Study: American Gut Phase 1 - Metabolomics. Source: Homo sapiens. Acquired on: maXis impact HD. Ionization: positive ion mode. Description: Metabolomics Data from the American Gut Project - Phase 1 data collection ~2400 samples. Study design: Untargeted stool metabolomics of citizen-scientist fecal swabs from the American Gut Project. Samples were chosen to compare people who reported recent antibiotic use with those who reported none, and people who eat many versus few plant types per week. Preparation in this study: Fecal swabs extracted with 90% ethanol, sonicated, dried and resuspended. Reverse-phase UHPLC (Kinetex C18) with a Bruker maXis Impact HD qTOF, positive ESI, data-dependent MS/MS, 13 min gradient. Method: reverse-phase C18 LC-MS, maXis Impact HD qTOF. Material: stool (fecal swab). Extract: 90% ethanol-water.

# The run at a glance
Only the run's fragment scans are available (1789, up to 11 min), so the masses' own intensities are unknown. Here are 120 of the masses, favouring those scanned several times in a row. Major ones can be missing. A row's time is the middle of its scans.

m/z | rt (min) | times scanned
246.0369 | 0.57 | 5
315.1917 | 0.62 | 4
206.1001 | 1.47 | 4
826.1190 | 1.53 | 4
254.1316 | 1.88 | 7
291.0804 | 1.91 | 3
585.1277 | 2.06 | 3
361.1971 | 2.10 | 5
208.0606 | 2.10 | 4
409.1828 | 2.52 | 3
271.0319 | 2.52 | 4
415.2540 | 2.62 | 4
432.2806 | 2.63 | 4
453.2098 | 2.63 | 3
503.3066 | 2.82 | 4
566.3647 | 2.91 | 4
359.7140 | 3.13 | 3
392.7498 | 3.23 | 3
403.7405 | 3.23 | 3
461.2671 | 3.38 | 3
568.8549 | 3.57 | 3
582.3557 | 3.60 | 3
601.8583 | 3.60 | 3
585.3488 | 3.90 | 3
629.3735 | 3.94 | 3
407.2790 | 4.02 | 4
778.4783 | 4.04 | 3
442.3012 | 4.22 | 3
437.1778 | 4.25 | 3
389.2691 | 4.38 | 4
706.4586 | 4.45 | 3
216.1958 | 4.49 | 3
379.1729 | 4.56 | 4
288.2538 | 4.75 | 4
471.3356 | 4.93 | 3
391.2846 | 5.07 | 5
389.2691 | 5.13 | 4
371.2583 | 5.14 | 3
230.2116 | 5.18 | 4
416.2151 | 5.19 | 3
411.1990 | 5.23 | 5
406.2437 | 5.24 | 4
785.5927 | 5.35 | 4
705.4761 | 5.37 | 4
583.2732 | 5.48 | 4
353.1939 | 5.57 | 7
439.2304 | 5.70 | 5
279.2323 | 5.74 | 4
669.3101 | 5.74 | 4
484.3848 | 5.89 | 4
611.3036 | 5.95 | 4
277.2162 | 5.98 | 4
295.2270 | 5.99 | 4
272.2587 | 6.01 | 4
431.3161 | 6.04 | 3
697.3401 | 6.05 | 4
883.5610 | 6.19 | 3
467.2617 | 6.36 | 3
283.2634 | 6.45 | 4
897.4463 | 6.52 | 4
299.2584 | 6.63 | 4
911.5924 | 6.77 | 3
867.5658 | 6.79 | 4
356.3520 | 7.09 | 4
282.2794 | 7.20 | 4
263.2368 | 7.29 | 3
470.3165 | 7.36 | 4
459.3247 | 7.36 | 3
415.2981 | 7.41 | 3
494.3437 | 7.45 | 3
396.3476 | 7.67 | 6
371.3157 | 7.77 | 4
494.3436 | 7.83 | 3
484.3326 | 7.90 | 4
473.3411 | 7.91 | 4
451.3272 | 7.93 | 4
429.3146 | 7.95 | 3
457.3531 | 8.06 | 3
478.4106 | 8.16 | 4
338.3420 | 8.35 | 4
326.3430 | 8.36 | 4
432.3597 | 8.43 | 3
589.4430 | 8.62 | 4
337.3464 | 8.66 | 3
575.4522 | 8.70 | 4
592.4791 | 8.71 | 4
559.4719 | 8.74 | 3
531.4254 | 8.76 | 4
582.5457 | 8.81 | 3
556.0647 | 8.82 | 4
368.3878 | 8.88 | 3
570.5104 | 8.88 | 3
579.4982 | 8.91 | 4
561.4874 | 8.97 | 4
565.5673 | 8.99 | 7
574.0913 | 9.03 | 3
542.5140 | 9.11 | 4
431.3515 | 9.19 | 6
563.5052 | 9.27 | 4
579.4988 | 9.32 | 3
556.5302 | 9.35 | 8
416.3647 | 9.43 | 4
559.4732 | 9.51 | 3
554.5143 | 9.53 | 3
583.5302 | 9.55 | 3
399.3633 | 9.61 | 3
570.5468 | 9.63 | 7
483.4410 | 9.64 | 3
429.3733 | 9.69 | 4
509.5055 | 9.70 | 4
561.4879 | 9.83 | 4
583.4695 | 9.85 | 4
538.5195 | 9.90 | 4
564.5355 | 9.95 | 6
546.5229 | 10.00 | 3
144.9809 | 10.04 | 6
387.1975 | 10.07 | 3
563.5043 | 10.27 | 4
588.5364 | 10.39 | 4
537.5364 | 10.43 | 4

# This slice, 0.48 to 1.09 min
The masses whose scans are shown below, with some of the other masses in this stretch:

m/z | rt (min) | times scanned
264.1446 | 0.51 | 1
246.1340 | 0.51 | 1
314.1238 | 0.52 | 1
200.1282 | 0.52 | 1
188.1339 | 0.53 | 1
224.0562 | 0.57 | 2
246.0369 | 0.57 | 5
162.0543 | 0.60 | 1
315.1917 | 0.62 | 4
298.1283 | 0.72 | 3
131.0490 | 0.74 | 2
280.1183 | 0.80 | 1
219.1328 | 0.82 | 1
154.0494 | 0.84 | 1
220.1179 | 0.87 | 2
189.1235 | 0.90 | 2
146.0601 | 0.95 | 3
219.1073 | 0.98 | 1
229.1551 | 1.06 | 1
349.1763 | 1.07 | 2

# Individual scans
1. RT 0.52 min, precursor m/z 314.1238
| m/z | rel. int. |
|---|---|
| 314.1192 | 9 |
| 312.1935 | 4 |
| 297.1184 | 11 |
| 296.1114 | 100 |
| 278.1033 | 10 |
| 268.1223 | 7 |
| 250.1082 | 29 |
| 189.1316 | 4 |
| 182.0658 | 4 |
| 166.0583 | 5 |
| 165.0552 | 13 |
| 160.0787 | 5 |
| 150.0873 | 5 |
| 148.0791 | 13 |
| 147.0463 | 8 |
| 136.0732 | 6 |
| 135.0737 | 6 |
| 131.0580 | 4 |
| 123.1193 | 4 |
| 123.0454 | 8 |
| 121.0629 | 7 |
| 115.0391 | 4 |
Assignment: Precursor loses H2O to 296.1114, CH2O2 + H2O to 250.1082. Tentative formulas, best first: C14H20NO7+ 0.83. The first would be C14H19NO7 as [M+H]+. Assuming C14H20NO7+: assigned ions: 296.1114 C14H18NO6+, 165.0552 C9H9O3+.

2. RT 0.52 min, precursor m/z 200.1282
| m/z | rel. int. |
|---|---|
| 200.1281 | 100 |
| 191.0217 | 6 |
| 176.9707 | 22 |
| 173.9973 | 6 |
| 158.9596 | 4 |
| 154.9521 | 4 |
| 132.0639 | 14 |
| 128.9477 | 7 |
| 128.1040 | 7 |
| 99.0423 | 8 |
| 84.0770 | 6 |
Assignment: Tentative composition C10H18NO3+. A better scan would help confirm this.

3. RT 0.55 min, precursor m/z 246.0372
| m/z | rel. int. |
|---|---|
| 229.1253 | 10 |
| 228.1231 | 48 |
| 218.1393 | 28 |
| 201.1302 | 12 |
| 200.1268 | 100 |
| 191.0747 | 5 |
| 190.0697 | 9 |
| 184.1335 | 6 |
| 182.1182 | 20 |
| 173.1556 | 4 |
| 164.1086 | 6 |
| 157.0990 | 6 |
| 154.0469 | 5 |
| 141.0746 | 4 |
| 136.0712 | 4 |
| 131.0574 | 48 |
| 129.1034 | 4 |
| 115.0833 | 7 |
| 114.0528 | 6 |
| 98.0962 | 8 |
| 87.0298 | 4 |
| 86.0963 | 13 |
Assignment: Not annotated.

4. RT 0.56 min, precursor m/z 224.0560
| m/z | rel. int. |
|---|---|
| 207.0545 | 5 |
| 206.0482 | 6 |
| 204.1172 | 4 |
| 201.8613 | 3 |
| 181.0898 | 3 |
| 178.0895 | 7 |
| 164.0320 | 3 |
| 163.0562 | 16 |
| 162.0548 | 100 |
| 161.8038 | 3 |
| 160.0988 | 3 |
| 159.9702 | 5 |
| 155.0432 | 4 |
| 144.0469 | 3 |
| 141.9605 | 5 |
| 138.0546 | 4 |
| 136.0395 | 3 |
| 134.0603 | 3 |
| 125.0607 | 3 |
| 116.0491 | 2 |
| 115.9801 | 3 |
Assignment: C10H10NO5+; most likely C10H9NO5 as [M+H]+. No structure assigned. A better scan would help confirm this.
Fragment ions:
  162.0548: C9H8NO2+ loss of CH2O3
Ranked candidates for C10H9NO5 [M+H]+:
  2,3-dihydro-3,5-dihydroxy-2-oxo-3-indoleacetic acid, O=C(O)CC1(O)C(=O)Nc2ccc(O)cc21 (0.32)
  3-(2-carboxyethanimidoyl)-2-hydroxybenzoic acid, N=C(CC(=O)O)c1cccc(C(=O)O)c1O (0.03)
  other (0.65)

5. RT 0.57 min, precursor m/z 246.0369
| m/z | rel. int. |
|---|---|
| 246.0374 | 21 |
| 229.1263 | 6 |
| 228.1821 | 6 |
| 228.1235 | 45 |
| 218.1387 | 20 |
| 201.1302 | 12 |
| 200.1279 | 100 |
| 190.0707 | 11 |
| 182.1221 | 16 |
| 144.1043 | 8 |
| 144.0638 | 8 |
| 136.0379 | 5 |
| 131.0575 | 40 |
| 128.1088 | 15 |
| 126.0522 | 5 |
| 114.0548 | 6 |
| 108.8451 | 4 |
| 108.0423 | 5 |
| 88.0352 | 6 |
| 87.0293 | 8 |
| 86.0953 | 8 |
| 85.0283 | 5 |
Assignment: Tentative composition C10H9NNaO5+. Another ion of the same compound would help confirm this. Much of the strong signal is not assigned to this ion.

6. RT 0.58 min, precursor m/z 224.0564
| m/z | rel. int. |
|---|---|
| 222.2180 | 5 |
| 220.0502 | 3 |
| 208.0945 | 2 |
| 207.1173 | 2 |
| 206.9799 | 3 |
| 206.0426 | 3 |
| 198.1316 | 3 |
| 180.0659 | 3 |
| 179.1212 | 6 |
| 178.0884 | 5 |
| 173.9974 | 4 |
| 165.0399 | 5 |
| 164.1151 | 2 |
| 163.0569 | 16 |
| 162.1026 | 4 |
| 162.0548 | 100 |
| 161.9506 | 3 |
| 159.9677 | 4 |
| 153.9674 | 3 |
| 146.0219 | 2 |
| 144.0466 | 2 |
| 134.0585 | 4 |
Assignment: C10H10NO5+; most likely C10H9NO5 as [M+H]+. No structure assigned. A better scan would help confirm this.
Fragment ions:
  162.0548: C9H8NO2+ loss of CH2O3
Ranked candidates for C10H9NO5 [M+H]+:
  2,3-dihydro-3,5-dihydroxy-2-oxo-3-indoleacetic acid, O=C(O)CC1(O)C(=O)Nc2ccc(O)cc21 (0.32)
  CC1(OC(=O)O)CC2=CC(=O)C(=O)C=C2N1 (0.04)
  4,6-dihydroxy-2-oxo-1,3-dihydroquinoline-4-carboxylic acid, O=C1CC(O)(C(=O)O)c2cc(O)ccc2N1 (0.03)
  other (0.61)

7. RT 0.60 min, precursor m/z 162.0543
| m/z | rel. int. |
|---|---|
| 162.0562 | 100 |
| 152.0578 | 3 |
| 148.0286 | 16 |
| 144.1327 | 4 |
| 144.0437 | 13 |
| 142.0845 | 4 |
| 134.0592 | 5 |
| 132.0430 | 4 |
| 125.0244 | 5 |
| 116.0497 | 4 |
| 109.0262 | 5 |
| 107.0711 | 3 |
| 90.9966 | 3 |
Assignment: Precursor loses H2O to 144.0437, CO to 134.0592, CH2O to 132.0430, CH2O2 to 116.0497. By mass alone: 116.0497 C8H6N+.

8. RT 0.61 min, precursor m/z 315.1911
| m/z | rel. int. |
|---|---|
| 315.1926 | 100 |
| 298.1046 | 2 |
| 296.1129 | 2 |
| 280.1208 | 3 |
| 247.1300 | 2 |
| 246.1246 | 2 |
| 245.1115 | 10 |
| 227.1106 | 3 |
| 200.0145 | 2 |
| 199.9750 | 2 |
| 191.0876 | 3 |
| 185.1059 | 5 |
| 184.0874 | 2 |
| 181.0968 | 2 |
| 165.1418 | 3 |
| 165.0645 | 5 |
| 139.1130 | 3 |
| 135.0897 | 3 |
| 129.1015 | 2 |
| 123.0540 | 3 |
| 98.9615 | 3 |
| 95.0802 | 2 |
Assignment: By mass alone: 129.1015 C6H13N2O+.

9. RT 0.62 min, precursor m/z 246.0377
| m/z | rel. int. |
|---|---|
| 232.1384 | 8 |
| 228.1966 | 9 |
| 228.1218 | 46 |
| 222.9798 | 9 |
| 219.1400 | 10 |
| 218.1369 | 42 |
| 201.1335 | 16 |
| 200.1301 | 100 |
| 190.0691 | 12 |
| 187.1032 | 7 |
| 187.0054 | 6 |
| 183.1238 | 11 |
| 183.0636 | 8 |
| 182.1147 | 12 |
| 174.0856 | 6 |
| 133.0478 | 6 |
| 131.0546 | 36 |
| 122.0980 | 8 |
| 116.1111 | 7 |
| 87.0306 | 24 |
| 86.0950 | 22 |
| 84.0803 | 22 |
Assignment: Unassigned.

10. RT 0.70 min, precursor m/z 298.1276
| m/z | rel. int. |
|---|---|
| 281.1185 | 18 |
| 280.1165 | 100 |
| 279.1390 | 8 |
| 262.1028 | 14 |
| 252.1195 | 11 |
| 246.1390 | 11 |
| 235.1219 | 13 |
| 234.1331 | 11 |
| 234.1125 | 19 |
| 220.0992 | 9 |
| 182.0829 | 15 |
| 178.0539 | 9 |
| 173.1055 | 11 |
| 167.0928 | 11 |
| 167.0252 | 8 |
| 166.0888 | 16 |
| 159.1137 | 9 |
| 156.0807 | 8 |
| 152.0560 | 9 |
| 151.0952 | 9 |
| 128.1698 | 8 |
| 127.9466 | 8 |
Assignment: Composition C14H20NO6+; not identified further. A better scan would help confirm this.
Fragment ions:
  151.0952: C6H15O4+
  152.0560: C4H10NO5+
  156.0807: C11H10N+
  167.0928: C9H13NO2+•
  234.1125: C13H16NO3+ loss of CH2O2 + H2O
  280.1165: C14H18NO5+ loss of H2O
Ranked candidates for C14H19NO6 [M+H]+:
  COc1ccc(C=NC2C(O)OC(CO)C(O)C2O)cc1 (0.12)
  other (0.88)

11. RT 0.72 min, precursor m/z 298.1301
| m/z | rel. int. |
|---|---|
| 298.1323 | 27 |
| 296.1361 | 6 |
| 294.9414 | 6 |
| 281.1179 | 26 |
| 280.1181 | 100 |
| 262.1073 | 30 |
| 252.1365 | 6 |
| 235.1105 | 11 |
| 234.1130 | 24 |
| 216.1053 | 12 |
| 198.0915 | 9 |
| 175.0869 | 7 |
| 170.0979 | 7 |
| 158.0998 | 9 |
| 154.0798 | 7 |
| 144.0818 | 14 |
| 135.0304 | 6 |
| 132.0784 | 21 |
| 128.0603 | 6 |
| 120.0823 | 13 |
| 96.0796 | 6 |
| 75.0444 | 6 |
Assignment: Precursor loses H2O to 280.1181, 2 H2O to 262.1073, CH2O2 + H2O to 234.1130. By mass alone: 75.0444 C3H7O2+.

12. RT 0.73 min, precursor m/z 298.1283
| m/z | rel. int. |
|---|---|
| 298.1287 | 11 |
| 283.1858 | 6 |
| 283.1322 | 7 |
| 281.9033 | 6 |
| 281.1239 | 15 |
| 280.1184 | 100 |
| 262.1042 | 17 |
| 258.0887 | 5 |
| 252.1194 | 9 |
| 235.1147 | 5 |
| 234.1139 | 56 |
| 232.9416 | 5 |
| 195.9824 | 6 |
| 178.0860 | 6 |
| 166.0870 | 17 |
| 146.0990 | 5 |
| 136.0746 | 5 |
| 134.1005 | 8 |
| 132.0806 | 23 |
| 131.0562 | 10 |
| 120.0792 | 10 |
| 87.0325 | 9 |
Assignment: Composition C14H20NO6+; not identified further. A better scan would help confirm this.

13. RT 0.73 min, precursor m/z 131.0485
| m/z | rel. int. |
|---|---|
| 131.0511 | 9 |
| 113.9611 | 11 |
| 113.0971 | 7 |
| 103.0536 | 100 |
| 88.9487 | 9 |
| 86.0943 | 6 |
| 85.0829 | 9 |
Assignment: Precursor loses CO to 103.0536. By mass alone: 103.0536 C8H7+.

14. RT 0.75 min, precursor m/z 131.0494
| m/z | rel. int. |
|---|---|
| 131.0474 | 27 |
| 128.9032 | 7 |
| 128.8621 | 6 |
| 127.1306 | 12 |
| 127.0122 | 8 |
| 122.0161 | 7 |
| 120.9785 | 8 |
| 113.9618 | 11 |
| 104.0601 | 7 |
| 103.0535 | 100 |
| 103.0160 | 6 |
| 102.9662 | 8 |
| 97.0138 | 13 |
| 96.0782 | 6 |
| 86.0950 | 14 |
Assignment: Precursor loses CO to 103.0535. By mass alone: 103.0535 C8H7+.

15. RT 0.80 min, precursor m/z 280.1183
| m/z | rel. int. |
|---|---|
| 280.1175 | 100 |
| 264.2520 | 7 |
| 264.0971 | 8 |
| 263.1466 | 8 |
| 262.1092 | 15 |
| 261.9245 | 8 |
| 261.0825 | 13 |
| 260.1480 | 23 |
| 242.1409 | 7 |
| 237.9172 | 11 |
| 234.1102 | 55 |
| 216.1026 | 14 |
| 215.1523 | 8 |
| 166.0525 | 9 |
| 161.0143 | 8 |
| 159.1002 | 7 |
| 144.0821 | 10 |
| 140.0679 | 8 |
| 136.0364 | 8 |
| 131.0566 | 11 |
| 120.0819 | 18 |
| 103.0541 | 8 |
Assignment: Composition C14H18NO5+; not identified further. A better scan would help confirm this.

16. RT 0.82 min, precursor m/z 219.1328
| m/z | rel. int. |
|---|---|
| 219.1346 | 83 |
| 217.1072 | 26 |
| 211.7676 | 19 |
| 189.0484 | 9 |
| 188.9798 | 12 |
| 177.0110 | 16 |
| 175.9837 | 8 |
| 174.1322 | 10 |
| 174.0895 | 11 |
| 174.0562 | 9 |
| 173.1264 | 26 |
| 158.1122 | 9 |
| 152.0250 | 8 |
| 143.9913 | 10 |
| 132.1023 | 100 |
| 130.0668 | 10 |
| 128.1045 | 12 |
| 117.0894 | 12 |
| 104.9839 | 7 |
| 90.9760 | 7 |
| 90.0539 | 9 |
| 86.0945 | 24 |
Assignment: Precursor loses CH2O2 to 173.1264.

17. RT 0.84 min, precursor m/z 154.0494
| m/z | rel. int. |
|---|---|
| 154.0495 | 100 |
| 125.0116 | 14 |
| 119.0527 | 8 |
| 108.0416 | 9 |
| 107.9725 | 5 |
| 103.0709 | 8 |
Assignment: Tentative composition C7H8NO3+. A better scan would help confirm this.

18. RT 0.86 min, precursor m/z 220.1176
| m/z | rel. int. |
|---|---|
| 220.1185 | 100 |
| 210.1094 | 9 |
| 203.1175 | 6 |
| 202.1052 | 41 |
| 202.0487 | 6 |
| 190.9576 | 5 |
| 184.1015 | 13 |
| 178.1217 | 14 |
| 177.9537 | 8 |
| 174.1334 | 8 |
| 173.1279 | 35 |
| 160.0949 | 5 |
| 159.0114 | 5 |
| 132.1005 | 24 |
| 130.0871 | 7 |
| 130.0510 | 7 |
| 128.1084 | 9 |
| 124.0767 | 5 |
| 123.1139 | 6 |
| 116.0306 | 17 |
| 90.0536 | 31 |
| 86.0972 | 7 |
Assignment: C9H18NO5+; most likely C9H17NO5 as [M+H]+. No structure assigned.

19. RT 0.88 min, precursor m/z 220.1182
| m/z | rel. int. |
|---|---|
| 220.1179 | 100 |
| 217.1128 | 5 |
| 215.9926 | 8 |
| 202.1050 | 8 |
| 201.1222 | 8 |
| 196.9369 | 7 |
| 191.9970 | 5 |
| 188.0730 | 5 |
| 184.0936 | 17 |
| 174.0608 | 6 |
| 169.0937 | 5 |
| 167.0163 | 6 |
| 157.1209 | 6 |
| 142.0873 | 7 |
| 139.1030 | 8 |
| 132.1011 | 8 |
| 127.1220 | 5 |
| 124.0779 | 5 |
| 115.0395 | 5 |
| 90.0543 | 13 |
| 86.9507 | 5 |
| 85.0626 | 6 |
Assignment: Tentative composition C9H18NO5+.

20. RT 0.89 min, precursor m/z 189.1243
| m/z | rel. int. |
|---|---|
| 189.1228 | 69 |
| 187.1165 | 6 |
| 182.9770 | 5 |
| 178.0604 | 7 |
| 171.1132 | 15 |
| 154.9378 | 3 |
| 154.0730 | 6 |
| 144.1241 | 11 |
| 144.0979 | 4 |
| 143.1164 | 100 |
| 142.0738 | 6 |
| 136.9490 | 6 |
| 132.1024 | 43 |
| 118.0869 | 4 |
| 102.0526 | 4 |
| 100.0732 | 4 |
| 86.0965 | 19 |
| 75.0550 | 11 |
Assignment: Precursor loses H2O to 171.1132. By mass alone: 86.0965 C5H12N+, 75.0550 C2H7N2O+. Possible markers: 86.0965 (leucine or isoleucine immonium).

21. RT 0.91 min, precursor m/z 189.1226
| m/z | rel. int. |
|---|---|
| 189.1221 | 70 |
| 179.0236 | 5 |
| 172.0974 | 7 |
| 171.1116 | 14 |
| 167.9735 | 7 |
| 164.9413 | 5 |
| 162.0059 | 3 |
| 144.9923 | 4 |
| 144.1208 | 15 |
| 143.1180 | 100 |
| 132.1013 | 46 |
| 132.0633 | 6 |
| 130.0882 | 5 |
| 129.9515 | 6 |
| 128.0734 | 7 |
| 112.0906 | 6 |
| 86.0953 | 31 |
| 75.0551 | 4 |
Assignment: [M+H]+ of C8H16N2O3; a weak lead is Gly-Leu, CC(C)CC(NC(=O)CN)C(=O)O or something close to it. A better scan would help confirm this.
Fragment ions:
  86.0953: C5H12N+
  132.1013: C6H14NO2+ loss of C2H3NO
  143.1180: C7H15N2O+ loss of CH2O2
  171.1116: C8H15N2O2+ loss of H2O
  189.1221: C8H17N2O3+ (precursor)

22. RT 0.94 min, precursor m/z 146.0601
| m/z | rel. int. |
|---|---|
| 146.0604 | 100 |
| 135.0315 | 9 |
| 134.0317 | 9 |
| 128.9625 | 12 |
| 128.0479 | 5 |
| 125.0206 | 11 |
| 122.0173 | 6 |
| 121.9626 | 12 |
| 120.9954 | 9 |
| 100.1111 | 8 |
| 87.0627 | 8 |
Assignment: Tentative composition C9H8NO+.

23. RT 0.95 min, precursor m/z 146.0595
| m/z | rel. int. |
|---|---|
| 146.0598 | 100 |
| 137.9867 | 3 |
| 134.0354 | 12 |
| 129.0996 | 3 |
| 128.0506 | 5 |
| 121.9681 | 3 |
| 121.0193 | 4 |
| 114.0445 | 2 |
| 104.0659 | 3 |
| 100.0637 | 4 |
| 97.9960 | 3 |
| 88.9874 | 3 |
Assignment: Tentative composition C9H8NO+. A better scan would help confirm this.

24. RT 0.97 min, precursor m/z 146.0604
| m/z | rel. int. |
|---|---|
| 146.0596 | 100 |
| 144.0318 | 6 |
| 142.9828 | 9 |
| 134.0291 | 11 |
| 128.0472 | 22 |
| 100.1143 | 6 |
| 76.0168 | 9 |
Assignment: Tentative composition C9H8NO+. A better scan would help confirm this.

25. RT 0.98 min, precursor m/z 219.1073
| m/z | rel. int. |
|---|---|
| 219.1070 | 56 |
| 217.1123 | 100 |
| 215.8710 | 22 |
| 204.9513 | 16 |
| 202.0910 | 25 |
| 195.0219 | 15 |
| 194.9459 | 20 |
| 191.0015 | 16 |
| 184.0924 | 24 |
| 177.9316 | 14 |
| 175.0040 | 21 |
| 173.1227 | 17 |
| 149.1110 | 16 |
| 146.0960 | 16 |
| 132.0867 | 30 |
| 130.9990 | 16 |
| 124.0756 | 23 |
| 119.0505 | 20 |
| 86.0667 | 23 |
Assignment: By mass alone: 146.0960 C10H12N+.

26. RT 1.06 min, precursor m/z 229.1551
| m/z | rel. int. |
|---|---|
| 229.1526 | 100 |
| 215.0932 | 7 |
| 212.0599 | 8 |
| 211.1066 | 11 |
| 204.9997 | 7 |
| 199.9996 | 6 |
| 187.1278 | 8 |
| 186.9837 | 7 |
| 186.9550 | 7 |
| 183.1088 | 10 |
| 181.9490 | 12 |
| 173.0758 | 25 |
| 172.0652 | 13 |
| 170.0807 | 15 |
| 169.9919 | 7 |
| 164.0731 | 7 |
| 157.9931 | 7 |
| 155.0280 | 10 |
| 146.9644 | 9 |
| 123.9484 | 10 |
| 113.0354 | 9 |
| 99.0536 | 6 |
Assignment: Precursor loses C3H9N to 170.0807. By mass alone: 170.0807 C8H12NO3+.

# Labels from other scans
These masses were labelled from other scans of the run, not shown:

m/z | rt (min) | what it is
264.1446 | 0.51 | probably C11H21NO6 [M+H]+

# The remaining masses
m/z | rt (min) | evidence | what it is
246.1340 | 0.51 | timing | probably [M+H-H2O]+ of the molecule that gives 264.1446 (C11H21NO6)
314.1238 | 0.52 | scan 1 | unknown
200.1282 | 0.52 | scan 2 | tentatively C10H18NO3+
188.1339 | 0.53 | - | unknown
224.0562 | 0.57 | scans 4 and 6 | probably C10H9NO5 [M+H]+
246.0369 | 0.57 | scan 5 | tentatively C10H9NNaO5+ (the spectrum may be mixed)
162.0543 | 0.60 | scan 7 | unknown
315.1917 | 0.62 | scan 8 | unknown
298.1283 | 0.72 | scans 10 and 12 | probably C14H20NO6+
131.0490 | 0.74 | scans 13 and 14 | unknown
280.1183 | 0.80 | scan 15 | probably C14H18NO5+
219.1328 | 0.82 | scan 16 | unknown
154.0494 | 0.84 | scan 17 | tentatively C7H8NO3+
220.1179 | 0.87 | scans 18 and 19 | probably C9H17NO5 [M+H]+
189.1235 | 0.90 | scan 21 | tentatively Gly-Leu or an isomer, C8H16N2O3 [M+H]+
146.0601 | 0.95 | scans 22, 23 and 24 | tentatively C9H8NO+
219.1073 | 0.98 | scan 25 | unknown
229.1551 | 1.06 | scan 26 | unknown
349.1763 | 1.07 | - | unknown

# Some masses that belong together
- At 0.51 min, 2 masses probably come from one molecule, C11H21NO6: 264.1446 [M+H]+ and 246.1340 [M+H-H2O]+.